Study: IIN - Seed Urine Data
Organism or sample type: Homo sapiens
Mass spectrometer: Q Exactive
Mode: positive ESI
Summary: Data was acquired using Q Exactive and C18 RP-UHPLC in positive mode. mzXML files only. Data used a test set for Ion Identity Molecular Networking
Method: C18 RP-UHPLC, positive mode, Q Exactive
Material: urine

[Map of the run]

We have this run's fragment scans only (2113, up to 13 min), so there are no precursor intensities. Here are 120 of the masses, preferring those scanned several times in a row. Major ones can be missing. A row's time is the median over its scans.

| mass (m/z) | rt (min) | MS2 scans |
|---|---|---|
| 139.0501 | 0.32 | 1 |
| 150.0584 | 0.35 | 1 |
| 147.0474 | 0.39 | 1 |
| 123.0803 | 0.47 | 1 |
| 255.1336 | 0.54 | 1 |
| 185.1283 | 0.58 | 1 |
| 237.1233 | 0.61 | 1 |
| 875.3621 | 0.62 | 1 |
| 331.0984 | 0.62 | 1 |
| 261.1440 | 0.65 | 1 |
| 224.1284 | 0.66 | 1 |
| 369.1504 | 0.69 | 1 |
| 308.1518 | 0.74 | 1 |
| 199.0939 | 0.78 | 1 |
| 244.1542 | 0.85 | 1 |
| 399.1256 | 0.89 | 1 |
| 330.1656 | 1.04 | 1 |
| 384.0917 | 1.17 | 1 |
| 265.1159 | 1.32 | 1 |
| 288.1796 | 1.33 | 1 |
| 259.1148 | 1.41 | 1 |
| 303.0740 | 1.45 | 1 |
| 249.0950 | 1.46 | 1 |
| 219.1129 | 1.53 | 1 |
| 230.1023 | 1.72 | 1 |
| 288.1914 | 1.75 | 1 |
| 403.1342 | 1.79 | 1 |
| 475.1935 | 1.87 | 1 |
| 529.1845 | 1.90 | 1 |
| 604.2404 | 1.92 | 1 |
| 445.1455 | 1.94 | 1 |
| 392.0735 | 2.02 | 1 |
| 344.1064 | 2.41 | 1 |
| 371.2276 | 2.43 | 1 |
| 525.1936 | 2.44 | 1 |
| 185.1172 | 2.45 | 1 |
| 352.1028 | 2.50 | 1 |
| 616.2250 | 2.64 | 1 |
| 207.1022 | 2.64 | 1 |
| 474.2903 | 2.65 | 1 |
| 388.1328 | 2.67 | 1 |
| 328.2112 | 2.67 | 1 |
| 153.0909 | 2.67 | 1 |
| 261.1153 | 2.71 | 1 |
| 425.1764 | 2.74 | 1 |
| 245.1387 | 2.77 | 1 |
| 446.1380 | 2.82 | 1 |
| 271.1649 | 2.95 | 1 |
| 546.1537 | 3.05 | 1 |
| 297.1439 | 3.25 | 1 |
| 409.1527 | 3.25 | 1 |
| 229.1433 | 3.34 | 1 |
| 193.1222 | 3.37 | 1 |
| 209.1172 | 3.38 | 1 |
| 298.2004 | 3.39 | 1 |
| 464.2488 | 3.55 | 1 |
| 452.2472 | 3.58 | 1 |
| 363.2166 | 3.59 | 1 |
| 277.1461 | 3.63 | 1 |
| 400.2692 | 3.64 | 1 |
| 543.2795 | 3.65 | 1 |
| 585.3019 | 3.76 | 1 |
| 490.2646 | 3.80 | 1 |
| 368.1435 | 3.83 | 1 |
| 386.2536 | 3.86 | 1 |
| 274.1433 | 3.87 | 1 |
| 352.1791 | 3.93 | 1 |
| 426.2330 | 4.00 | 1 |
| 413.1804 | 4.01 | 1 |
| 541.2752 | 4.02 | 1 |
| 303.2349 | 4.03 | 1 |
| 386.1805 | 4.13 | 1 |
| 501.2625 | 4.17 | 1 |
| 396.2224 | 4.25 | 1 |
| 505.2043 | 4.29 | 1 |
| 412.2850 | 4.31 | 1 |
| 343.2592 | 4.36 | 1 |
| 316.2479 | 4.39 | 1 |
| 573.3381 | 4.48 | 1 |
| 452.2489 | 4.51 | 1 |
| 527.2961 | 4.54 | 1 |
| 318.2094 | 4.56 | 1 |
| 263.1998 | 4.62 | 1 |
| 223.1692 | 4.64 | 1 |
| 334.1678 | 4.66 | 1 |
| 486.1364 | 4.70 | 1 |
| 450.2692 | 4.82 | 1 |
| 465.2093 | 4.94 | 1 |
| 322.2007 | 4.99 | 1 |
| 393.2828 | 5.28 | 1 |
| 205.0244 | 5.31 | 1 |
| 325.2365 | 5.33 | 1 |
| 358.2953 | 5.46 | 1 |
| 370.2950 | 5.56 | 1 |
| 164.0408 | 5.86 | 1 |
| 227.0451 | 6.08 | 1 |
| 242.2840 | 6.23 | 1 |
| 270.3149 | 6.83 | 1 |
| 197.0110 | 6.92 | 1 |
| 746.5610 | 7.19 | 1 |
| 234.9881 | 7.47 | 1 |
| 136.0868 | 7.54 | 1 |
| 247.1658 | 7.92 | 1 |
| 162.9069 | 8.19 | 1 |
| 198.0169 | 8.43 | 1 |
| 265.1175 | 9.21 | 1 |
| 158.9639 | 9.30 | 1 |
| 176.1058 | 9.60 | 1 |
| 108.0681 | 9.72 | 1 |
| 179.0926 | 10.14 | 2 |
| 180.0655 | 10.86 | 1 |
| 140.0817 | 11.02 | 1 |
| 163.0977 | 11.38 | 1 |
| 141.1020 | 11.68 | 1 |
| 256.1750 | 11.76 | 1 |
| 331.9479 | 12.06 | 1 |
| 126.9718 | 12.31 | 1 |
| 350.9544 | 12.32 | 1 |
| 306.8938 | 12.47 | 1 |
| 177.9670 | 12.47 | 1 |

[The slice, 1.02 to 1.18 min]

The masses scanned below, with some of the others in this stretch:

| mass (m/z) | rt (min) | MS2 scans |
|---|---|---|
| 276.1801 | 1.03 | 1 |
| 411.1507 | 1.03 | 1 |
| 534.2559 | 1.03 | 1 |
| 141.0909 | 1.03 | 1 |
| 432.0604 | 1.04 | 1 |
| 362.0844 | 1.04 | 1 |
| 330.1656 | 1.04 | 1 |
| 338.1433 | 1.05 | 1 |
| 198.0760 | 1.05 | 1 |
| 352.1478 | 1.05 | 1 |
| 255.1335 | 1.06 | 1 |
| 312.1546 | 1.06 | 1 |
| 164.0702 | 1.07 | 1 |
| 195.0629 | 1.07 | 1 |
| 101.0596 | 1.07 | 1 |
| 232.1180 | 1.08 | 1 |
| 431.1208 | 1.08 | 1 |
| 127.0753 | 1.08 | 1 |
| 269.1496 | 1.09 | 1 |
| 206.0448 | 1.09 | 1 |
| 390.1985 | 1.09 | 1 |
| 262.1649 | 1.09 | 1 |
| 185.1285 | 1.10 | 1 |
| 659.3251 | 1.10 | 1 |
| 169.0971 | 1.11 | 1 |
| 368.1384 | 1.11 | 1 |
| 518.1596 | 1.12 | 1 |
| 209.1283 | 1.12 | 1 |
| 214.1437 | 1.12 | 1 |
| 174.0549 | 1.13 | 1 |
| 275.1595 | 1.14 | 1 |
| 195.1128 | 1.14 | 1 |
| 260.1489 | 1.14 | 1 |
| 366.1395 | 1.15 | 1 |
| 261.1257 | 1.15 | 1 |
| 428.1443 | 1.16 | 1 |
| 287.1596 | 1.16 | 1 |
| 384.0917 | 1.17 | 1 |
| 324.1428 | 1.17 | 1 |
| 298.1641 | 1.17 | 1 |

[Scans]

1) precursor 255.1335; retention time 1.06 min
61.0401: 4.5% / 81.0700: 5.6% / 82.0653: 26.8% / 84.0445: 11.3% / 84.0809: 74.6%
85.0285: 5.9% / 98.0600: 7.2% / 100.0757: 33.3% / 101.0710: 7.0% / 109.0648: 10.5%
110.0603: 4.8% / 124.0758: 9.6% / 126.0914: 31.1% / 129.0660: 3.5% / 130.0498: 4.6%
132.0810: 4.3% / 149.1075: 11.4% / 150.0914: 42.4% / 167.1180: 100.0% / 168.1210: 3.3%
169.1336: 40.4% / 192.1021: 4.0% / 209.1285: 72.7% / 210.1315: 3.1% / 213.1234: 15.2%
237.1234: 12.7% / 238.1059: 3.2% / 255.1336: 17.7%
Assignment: Assigned product ions: 209.1285 C11H17N2O2+, 167.1180 C9H15N2O+, 150.0914 C9H12NO+, 84.0809 C5H10N+. Ion C12H19N2O4+, likely [M+H]+ of C12H18N2O4; structure open. Likely class: Carboxylic acids and derivatives.
Chance of each structure for C12H18N2O4 [M+H]+:
  CC#CC(=O)NCCCCC(NC(C)=O)C(=O)O (in silico) 10%
  2-acetamido-6-(5-oxo-2H-pyrrol-1-yl)hexanoic acid, CC(=O)NC(CCCCN1CC=CC1=O)C(=O)O 7%
  not listed 83%

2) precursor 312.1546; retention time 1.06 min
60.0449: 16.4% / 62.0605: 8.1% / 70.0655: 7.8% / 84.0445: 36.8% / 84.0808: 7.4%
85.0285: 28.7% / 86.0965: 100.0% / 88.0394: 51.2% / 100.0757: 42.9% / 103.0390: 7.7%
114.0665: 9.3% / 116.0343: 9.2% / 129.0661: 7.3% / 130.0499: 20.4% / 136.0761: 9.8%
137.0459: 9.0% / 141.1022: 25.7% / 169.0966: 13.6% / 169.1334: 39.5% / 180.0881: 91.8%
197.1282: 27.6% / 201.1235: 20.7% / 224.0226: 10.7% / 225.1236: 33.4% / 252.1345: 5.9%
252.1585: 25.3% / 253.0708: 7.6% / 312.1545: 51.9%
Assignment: Low-mass fragments fit 100.0757 C5H10NO+, 88.0394 C3H6NO2+, 86.0965 C5H12N+, 85.0285 C4H5O2+, 84.0445 C4H6NO+. Often a marker: 86.0965 (leucine or isoleucine immonium), 84.0445 (glutamate or glutamine fragment); isomers are possible.

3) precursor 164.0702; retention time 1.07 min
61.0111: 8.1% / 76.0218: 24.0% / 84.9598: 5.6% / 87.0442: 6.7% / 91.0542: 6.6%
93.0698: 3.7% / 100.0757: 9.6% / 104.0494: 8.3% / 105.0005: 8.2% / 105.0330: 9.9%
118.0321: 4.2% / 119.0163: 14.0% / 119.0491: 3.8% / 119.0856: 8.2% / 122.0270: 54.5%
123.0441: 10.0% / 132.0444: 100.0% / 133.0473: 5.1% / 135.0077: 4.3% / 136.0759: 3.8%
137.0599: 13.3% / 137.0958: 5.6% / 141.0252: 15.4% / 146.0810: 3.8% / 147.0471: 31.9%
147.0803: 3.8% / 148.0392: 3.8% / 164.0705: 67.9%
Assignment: Assigned ions: 137.0599 C8H9O2+, 132.0444 C8H6NO+, 123.0441 C7H7O2+. Ion C9H10NO2+, likely [M+H]+ of C9H9NO2; structure open.

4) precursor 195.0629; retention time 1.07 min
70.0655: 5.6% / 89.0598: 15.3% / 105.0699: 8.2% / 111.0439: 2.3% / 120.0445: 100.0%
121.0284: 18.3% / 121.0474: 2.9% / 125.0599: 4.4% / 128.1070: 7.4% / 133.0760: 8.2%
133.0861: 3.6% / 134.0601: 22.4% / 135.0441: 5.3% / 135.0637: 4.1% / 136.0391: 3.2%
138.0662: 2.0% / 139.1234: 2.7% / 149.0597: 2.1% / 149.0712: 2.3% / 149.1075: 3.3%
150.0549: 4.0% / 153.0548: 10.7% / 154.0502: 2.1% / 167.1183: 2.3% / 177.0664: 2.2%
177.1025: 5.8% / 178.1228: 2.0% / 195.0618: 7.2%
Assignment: Tentative composition C8H12NaO4+. This ion alone may not settle the call. Some main peaks are unassigned, so the spectrum may be mixed.

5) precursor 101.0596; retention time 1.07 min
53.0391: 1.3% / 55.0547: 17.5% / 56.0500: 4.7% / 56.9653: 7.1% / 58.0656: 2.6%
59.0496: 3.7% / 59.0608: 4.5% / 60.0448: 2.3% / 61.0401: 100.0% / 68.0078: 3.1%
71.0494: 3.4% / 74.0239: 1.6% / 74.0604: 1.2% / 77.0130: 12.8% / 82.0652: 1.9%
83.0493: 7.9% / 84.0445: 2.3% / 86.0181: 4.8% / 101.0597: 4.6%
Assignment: Fragments: 83.0493 C5H7O+, 55.0547 C4H7+. Ion C5H9O2+, likely [M+H]+ of C5H8O2; structure open. Some main peaks are unassigned, so the spectrum may be mixed.

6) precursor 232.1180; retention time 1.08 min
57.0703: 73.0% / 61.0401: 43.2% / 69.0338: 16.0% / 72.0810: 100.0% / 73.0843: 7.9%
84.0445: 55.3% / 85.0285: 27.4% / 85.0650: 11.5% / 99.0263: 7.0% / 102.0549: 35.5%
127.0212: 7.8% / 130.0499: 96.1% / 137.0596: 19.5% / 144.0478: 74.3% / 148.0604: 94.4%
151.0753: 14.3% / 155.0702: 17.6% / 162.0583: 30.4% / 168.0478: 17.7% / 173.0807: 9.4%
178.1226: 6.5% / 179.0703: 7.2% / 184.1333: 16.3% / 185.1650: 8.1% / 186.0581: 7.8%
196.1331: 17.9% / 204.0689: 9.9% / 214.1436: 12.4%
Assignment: Peaks explained: 148.0604 C5H10NO4+, 130.0499 C5H8NO3+, 72.0810 C4H10N+, 57.0703 C4H9+. Ion C10H18NO5+, likely [M+H]+ of C10H17NO5; structure open. Likely class: Carboxylic acids and derivatives.
Chance of each structure for C10H17NO5 [M+H]+:
  CC(C)CC(=O)NC(CCC(=O)O)C(=O)O 19%
  2-(2-methylbutanoylamino)pentanedioic acid, CCC(C)C(=O)NC(CCC(=O)O)C(=O)O 10%
  not listed 71%

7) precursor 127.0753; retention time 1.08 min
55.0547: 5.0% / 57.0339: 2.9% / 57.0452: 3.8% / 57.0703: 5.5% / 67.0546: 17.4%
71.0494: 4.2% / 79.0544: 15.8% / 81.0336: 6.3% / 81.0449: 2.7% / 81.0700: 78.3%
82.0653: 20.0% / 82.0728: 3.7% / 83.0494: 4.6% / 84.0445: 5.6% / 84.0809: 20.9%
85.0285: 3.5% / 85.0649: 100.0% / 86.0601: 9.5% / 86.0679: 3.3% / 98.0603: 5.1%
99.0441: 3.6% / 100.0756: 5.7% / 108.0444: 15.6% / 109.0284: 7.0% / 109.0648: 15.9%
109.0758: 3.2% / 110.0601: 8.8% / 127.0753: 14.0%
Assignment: Precursor loses H2O to 109.0648, C2H2O to 85.0649, CH2O2 to 81.0700, C2H4O2 to 67.0546. Low-mass fragments fit 109.0648 C7H9O+, 85.0649 C5H9O+, 82.0653 C5H8N+, 81.0700 C6H9+, 67.0546 C5H7+.

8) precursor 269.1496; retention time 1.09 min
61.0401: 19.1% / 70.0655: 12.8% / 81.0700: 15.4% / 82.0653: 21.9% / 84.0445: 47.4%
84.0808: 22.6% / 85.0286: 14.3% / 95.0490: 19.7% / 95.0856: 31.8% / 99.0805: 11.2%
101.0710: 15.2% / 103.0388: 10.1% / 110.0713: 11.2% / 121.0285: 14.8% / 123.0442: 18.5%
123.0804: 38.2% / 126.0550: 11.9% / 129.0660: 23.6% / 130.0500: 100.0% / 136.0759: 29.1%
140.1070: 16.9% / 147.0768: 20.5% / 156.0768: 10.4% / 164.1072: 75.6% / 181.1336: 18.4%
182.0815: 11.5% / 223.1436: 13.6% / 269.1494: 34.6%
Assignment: Peaks explained: 164.1072 C10H14NO+, 130.0500 C5H8NO3+. Ion C13H21N2O4+, likely [M+H]+ of C13H20N2O4; structure open. Likely class: Carboxylic acids and derivatives.

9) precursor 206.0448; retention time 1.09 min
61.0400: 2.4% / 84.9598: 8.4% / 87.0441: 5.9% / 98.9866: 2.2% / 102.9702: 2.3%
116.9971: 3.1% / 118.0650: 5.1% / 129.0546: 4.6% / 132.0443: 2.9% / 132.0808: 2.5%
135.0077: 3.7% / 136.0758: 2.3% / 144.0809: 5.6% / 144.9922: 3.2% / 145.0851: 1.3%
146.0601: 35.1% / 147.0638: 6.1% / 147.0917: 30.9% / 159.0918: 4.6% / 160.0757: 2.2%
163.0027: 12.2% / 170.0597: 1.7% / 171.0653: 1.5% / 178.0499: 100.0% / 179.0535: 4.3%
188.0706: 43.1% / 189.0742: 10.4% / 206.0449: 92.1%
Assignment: Assigned product ions: 178.0499 C9H8NO3+, 118.0650 C8H8N+. Ion C10H8NO4+, likely [M+H]+ of C10H7NO4; structure open.
Chance of each structure for C10H7NO4 [M+H]+:
  xanthurenic acid, O=C(O)c1cc(O)c2cccc(O)c2n1 22%
  6-hydroxykynurenic acid, O=C(O)c1cc(=O)c2cc(O)ccc2[nH]1 4%
  not listed 74%

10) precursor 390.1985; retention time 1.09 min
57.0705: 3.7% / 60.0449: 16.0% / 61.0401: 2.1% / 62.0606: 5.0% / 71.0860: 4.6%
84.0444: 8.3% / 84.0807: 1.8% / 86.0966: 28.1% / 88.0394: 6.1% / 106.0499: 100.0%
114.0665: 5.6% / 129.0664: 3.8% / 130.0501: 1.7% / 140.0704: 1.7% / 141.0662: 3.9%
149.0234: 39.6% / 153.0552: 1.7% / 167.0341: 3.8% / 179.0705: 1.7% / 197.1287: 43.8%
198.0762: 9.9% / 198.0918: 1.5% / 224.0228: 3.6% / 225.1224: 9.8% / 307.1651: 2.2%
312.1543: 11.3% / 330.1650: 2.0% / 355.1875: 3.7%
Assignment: Low-mass fragments fit 106.0499 C3H8NO3+, 88.0394 C3H6NO2+, 86.0966 C5H12N+, 84.0444 C4H6NO+, 60.0449 C2H6NO+. Often a marker: 86.0966 (leucine or isoleucine immonium); isomers are possible.

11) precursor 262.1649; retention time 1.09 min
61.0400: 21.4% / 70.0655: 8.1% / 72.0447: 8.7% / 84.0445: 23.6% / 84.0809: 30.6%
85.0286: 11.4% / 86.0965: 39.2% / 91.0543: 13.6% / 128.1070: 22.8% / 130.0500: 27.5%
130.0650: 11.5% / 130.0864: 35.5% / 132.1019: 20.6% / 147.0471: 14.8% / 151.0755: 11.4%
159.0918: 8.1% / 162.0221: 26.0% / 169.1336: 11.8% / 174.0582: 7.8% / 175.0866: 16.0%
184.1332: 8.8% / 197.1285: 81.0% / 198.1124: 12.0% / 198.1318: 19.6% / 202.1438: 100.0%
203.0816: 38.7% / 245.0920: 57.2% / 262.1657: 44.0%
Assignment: Tentative composition C12H24NO5+. This ion alone may not settle the call.

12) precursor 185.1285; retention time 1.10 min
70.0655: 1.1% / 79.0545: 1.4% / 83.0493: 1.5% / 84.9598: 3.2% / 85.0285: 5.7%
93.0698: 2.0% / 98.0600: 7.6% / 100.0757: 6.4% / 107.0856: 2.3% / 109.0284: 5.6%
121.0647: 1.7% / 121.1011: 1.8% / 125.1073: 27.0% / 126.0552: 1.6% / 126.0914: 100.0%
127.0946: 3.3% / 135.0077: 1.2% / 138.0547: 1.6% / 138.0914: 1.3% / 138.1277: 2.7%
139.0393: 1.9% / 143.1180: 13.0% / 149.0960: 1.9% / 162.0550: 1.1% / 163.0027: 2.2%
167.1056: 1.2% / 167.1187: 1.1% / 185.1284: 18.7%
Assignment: Assigned product ions: 143.1180 C7H15N2O+, 126.0914 C7H12NO+, 125.1073 C7H13N2+, 100.0757 C5H10NO+, 98.0600 C5H8NO+, 85.0285 C4H5O2+. The ion is C9H17N2O2+.

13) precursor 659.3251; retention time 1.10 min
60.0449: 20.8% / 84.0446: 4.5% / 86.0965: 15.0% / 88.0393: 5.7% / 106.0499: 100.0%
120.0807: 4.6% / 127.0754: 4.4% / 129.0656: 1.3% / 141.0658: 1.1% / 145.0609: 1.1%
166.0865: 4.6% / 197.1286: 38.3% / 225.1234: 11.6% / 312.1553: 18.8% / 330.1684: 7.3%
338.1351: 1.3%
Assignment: Fragment formulas: 197.1286 C10H17N2O2+, 106.0499 C3H8NO3+, 60.0449 C2H6NO+. Tentative composition C28H47N6O12+.
Chance of each structure for C14H23N3O6 [2M+H]+:
  CC(C)CC(NC(=O)C1CCC(=O)N1)C(=O)NC(CO)C(=O)O (in silico) 20%
  not listed 80%

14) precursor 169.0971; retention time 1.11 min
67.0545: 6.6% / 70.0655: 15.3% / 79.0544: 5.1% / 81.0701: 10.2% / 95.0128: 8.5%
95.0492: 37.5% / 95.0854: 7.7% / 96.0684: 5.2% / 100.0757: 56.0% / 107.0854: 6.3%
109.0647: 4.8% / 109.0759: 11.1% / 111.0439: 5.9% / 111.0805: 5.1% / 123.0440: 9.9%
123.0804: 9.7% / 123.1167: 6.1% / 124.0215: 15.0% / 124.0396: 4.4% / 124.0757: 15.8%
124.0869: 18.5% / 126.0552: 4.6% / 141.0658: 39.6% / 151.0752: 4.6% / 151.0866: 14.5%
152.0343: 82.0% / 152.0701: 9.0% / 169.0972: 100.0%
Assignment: Assigned product ions: 151.0866 C8H11N2O+, 141.0658 C6H9N2O2+, 124.0757 C7H10NO+, 100.0757 C5H10NO+, 95.0492 C6H7O+, 70.0655 C4H8N+. Ion C8H13N2O2+, likely [M+H]+ of C8H12N2O2; structure open.

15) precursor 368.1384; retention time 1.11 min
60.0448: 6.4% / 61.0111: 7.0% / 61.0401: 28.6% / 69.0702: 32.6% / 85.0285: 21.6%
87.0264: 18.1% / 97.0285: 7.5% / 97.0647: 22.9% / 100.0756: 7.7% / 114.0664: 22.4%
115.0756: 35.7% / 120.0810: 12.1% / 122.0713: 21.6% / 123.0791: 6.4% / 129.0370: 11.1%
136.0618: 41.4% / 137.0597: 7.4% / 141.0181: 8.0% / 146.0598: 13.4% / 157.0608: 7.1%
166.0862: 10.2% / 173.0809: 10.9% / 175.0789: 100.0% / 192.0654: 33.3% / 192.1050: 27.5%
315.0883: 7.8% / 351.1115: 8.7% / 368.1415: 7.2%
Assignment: Formula candidates: C15H22N5O4S+, score 0.56. The first would be C15H21N5O4S as [M+H]+. Assuming C15H22N5O4S+: peaks explained: 175.0789 C8H15O2S+, 136.0618 C5H6N5+.

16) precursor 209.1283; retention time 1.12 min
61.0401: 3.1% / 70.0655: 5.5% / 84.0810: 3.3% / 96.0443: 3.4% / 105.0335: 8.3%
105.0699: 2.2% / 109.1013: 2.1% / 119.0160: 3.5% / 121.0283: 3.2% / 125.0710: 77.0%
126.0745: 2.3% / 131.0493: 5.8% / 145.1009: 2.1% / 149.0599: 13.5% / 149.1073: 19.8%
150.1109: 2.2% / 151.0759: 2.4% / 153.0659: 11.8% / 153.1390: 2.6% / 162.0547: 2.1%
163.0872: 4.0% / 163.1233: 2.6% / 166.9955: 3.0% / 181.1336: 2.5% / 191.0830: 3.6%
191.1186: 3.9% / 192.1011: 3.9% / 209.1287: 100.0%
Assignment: Fragment formulas: 149.1073 C9H13N2+, 149.0599 C9H9O2+, 125.0710 C6H9N2O+. Tentative composition C11H17N2O2+.

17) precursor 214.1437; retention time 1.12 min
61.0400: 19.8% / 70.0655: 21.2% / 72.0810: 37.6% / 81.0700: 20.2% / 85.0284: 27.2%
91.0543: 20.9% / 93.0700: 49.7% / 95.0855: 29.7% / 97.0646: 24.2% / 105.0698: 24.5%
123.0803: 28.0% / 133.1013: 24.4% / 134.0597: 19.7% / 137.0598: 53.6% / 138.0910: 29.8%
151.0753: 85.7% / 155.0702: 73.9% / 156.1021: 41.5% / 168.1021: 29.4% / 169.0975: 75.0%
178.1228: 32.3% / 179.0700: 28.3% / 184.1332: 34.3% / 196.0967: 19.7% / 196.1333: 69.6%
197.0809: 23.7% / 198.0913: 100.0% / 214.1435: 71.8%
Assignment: Assigned product ions: 155.0702 C8H11O3+, 151.0753 C9H11O2+. Tentative composition C11H20NO3+.
Chance of each structure for C11H16O3 [M+NH4]+:
  Loliolide, CC1(C)CC(O)CC2(C)OC(=O)C=C12 26%
  not listed 74%

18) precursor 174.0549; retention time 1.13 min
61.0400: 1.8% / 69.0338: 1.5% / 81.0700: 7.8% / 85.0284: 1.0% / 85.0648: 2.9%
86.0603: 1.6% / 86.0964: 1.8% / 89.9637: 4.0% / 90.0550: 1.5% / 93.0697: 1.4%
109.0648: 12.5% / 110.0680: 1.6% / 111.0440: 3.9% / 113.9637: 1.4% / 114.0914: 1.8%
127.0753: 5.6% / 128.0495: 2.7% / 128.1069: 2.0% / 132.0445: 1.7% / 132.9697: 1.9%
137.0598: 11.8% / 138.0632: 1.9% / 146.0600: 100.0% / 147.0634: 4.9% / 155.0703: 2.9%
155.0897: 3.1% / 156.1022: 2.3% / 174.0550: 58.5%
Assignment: Ion C10H8NO2+, likely [M+H]+ of C10H7NO2; structure open.

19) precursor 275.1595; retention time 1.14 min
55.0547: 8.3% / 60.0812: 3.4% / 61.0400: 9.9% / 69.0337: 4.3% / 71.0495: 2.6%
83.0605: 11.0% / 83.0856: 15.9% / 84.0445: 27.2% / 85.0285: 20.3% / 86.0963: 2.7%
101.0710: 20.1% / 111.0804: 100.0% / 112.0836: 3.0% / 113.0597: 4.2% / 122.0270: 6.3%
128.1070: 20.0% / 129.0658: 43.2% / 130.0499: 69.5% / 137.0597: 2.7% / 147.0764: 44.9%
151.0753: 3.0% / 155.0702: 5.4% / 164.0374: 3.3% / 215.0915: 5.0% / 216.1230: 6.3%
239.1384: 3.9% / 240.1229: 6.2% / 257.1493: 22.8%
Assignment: Fragment formulas: 147.0764 C5H11N2O3+, 130.0499 C5H8NO3+, 129.0658 C5H9N2O2+, 111.0804 C7H11O+. Ion C12H23N2O5+, likely [M+H]+ of C12H22N2O5; structure open. Likely class: Carboxylic acids and derivatives.
Chance of each structure for C12H22N2O5 [M+H]+:
  N(2)-(3-hydroxy-3-methylhexanoyl)-glutamine, CCCC(C)(O)CC(=O)NC(CCC(N)=O)C(=O)O 6%
  5-amino-2-(3-hydroxyheptanoylamino)-5-oxopentanoic acid, CCCCC(O)CC(=O)NC(CCC(N)=O)C(=O)O (in silico) 4%
  not listed 90%

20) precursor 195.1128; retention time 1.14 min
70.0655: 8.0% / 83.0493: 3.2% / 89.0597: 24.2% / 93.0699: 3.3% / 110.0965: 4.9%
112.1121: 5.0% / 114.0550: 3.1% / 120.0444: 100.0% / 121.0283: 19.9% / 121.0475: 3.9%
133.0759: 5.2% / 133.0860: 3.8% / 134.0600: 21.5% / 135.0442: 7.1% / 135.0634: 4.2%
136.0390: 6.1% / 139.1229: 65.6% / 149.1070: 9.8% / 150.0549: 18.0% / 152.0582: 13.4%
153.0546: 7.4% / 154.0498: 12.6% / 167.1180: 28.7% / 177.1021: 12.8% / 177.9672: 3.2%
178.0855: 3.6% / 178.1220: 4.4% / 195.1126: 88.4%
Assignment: Fragment formulas: 167.1180 C9H15N2O+, 139.1229 C8H15N2+, 120.0444 C7H6NO+. Ion C10H15N2O2+, likely [M+H]+ of C10H14N2O2; structure open.
Chance of each structure for C10H14N2O2 [M+H]+:
  O=C1C2CCCN2C(=O)C2CCCN12 11%
  not listed 89%

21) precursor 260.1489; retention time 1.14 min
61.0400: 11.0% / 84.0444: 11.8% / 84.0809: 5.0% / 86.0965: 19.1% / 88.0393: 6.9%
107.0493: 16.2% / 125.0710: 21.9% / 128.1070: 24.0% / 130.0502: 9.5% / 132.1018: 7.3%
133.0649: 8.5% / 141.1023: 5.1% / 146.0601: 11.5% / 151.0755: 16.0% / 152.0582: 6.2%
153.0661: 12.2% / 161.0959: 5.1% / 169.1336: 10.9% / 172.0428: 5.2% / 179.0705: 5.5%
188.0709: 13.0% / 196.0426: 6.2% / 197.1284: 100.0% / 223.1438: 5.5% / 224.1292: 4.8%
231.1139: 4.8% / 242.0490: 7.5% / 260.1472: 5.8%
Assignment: Tentative composition C12H22NO5+. This scan alone may not settle the call. Some main peaks are unassigned, so the spectrum may be mixed.

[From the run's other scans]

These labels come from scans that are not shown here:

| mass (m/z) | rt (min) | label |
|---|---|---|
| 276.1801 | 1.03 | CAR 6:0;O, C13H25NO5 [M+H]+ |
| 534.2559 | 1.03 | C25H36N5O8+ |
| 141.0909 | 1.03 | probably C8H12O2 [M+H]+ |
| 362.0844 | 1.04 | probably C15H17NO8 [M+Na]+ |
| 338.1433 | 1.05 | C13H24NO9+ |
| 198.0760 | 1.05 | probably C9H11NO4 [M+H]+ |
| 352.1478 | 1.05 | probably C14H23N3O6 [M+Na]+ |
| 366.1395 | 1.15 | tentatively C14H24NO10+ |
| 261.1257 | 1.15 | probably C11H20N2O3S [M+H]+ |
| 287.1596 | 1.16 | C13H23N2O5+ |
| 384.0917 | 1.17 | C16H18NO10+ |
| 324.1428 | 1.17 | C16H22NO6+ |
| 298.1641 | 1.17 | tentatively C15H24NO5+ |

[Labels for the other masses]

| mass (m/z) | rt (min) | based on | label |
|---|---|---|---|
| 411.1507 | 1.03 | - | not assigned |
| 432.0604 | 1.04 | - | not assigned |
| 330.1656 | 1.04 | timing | probably [M+H]+ of the molecule that gives 352.1478 (C14H23N3O6) |
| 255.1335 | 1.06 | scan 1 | probably C12H18N2O4 [M+H]+ |
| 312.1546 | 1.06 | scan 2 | not assigned |
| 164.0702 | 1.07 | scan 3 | probably C9H9NO2 [M+H]+ |
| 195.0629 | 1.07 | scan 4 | tentatively C8H12NaO4+ (the spectrum may be mixed) |
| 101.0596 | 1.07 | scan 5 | probably C5H8O2 [M+H]+ (the spectrum may be mixed) |
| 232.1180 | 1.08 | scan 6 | probably C10H17NO5 [M+H]+ |
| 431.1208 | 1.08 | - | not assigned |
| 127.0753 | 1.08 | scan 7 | not assigned |
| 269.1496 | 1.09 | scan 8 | probably C13H20N2O4 [M+H]+ |
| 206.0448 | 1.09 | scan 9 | probably C10H7NO4 [M+H]+ |
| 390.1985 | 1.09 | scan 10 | not assigned |
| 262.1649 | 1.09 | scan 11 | tentatively C12H24NO5+ |
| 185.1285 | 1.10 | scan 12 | C9H17N2O2+ |
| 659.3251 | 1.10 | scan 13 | tentatively C28H47N6O12+ |
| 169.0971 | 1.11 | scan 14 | probably C8H12N2O2 [M+H]+ |
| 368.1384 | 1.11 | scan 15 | not assigned |
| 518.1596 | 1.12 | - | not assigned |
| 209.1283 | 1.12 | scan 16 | tentatively C11H17N2O2+ |
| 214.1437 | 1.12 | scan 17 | tentatively C11H20NO3+ |
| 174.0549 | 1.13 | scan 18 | probably C10H7NO2 [M+H]+ |
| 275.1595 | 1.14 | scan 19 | probably C12H22N2O5 [M+H]+ |
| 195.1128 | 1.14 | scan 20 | probably C10H14N2O2 [M+H]+ |
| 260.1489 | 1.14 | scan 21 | tentatively C12H22NO5+ (the spectrum may be mixed) |
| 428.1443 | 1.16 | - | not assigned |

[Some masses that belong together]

- At 1.05 min, 2 masses probably come from one molecule, C14H23N3O6: 352.1478 [M+Na]+ and 330.1656 [M+H]+.